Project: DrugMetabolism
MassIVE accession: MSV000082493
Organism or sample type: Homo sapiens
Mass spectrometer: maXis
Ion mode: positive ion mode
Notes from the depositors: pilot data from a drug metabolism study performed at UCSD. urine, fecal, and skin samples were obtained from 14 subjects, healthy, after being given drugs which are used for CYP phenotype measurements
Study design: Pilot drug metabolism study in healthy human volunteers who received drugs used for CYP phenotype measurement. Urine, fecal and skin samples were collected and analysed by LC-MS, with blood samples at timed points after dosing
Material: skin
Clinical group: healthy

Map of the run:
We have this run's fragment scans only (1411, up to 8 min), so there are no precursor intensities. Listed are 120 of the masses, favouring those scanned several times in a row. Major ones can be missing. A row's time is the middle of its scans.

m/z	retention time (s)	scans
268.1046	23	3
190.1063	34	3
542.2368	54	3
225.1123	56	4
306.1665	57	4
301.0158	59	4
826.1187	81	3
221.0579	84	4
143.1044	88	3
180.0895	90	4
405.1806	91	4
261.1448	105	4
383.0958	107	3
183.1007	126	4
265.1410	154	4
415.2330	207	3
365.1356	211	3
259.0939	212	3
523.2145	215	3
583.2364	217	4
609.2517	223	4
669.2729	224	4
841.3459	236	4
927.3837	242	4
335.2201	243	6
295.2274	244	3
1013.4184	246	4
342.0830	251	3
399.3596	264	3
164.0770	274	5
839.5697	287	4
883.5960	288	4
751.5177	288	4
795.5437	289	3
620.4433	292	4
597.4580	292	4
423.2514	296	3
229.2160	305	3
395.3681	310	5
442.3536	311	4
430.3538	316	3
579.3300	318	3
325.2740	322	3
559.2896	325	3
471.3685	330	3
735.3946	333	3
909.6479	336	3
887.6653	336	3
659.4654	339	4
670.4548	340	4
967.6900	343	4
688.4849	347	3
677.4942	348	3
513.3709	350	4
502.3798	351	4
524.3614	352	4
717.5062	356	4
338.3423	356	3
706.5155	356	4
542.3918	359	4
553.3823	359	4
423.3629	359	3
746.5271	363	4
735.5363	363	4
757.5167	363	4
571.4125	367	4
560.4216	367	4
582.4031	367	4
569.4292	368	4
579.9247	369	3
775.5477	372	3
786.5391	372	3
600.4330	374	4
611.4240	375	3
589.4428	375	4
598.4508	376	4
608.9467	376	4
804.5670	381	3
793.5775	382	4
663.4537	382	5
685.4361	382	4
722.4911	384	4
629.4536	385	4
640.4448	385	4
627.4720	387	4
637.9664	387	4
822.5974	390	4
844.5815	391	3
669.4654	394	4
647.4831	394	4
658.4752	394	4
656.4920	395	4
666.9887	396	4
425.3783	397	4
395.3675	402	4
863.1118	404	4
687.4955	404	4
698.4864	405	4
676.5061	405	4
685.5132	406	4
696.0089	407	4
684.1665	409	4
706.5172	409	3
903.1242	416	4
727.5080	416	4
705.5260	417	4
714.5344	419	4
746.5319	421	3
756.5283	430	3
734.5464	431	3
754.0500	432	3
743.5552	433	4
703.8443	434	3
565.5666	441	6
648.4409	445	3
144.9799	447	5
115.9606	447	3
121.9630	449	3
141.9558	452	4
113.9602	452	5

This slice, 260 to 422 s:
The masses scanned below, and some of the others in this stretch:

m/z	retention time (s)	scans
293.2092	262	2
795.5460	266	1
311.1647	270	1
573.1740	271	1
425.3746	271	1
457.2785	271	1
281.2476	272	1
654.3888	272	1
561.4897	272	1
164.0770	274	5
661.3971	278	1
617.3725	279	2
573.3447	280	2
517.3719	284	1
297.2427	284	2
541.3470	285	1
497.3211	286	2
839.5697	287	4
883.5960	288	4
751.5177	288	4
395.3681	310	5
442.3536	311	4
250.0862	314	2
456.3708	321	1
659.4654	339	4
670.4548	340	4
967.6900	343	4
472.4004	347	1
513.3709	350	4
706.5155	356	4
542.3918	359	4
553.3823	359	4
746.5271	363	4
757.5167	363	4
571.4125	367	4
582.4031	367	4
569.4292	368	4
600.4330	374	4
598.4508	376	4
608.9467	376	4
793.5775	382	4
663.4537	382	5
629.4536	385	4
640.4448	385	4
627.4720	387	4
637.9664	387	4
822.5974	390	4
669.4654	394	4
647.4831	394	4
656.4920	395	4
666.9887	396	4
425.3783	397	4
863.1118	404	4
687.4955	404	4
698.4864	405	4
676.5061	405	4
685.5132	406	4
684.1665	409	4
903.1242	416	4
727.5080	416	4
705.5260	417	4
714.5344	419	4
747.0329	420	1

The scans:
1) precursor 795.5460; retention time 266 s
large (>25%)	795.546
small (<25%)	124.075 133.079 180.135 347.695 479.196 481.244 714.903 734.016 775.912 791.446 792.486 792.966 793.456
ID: Tentative composition C39H80NaO14+. Another ion of the same compound would help confirm this.

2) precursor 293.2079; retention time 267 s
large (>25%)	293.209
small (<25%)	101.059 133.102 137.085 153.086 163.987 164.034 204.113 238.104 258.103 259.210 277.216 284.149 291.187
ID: Composition C16H30NaO3+; not identified further. Another ion of the same compound would help confirm this.

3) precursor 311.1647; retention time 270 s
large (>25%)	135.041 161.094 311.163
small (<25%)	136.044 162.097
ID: Tentative composition C20H23O3+. A better scan would help confirm this. Some main peaks are unassigned, so the spectrum may be mixed.

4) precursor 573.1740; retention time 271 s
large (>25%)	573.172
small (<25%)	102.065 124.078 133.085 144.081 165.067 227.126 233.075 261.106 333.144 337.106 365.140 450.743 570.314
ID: Composition C30H30NaO10+; not identified further. Another ion of the same compound would help confirm this.

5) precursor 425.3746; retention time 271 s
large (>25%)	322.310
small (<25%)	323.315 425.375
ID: Tentatively CCCCCCCCC=CCCCCCCCC(=O)NCCC[N+](C)(C)CC(=O)[O-] or a related isomer (C25H48N2O3, [M+H]+). Confidence 0.69.
Peak assignments:
  322.310 C21H40NO+
  425.375 C25H49N2O3+ (precursor)

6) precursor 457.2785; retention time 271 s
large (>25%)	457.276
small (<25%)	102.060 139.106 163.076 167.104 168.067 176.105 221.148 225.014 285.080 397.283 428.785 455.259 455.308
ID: Tentative composition C22H42NaO8+. Another ion of the same compound would help confirm this.

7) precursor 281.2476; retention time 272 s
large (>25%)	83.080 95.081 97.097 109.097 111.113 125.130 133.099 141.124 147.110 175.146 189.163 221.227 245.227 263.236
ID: Composition C18H33O2+; not identified further. A better scan would help confirm this. Some main peaks are unassigned, so the spectrum may be mixed.

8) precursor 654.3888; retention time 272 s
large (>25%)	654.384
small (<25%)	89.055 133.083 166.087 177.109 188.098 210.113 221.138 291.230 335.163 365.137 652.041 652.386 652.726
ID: Not annotated.

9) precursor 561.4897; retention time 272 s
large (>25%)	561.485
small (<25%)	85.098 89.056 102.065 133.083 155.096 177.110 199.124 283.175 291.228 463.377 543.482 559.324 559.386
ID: Tentative composition C36H65O4+. A better scan would help confirm this.

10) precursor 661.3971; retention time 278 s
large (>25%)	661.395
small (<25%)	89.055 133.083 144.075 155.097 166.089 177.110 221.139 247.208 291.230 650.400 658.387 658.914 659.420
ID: Tentative composition C30H61O15+.

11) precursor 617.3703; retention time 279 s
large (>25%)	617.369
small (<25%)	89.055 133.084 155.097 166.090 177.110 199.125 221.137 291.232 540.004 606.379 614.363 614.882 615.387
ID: Tentative composition C28H57O14+. A better scan would help confirm this.

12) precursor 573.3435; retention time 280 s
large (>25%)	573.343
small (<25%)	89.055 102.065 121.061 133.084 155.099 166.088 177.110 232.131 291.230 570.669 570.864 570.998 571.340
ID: By mass alone: 102.065 C3H8N3O+.

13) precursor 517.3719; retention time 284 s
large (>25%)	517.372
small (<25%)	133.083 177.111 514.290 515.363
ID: Tentative composition C26H54NaO8+. A better scan would help confirm this.

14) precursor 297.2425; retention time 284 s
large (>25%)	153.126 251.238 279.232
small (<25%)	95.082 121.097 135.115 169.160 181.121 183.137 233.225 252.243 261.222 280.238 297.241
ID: Ion C18H33O3+, likely [M+H]+ of C18H32O3; structure open. Confidence 0.85.
Peak assignments:
  135.115 C10H15+
  153.126 C10H17O+
  181.121 C11H17O2+
  183.137 C11H19O2+
  233.225 C17H29+
  279.232 C18H31O2+
  297.241 C18H33O3+ (precursor)

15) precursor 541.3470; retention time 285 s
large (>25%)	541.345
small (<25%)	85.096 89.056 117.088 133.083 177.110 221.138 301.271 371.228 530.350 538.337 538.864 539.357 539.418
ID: Not annotated.

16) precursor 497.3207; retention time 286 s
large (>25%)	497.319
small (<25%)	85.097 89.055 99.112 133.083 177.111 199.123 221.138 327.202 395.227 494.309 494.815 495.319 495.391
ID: Unassigned.

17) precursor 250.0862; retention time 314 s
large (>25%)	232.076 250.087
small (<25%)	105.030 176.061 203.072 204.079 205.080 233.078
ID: Composition C16H12NO2+; not identified further. Confidence 1.00.
Peak assignments:
  204.079 C15H10N+
  232.076 C16H10NO+
  250.087 C16H12NO2+ (precursor)

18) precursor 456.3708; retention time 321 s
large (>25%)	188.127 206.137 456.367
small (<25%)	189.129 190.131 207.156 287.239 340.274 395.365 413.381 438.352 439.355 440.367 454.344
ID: Composition C26H50NO5+; not identified further. Confidence 0.95.
Peak assignments:
  188.127 C9H18NO3+
  206.137 C9H20NO4+
  207.156 C10H23O4+
  438.352 C26H48NO4+
  456.367 C26H50NO5+ (precursor)

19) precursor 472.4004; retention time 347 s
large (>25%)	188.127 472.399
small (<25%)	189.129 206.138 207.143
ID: Composition C27H54NO5+; not identified further. Confidence 0.99. Class: Fatty Acyls.
Peak assignments:
  188.127 C9H18NO3+
  206.138 C9H20NO4+
  472.399 C27H54NO5+ (precursor)

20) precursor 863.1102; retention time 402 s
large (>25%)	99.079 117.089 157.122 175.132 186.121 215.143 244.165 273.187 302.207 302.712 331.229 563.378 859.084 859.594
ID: Not annotated.

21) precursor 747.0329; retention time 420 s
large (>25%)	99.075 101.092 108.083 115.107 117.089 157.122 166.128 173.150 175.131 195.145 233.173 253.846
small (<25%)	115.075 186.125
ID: Not annotated.

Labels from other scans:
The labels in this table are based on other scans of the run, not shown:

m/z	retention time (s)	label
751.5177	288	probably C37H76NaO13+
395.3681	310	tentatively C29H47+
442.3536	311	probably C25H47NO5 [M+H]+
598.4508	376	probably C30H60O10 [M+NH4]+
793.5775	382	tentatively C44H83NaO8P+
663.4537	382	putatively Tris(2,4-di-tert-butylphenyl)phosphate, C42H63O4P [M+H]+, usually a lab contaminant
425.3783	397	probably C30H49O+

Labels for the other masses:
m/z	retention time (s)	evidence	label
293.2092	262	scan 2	probably C16H30NaO3+
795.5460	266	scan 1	tentatively C39H80NaO14+
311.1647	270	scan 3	tentatively C20H23O3+ (the spectrum may be mixed)
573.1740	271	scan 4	probably C30H30NaO10+
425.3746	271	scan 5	tentatively CCCCCCCCC=CCCCCCCCC(=O)NCCC[N+](C)(C)CC(=O)[O-] or an isomer, C25H48N2O3 [M+H]+, usually a lab contaminant
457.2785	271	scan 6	tentatively C22H42NaO8+
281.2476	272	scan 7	probably C18H33O2+ (the spectrum may be mixed)
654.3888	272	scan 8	unassigned
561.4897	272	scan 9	tentatively C36H65O4+
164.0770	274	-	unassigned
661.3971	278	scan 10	tentatively C30H61O15+, in a PEG-type series, so probably a contaminant
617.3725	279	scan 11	tentatively C28H57O14+, in a PEG-type series, so probably a contaminant
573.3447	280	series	likely an ethoxylated polymer, one of a series with steps of C2H4O
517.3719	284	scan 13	tentatively C26H54NaO8+
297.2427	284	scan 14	probably C18H32O3 [M+H]+
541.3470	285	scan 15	unassigned
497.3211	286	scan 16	unassigned
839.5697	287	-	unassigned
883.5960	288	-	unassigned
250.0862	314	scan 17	C16H12NO2+
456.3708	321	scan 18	C26H50NO5+
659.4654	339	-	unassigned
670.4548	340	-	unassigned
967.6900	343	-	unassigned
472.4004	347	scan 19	C27H54NO5+
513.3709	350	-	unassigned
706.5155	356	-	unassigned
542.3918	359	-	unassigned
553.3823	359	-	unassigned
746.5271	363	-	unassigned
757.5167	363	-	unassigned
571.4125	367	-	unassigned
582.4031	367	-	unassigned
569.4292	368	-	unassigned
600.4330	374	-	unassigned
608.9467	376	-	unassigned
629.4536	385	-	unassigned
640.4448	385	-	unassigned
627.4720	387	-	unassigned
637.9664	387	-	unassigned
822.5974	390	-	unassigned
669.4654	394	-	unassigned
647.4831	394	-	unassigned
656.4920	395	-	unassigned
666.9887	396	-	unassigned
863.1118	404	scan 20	unassigned
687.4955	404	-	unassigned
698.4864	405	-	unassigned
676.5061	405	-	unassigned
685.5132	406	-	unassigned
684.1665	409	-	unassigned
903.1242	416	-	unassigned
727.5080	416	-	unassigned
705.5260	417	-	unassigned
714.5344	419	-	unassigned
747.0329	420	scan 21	unassigned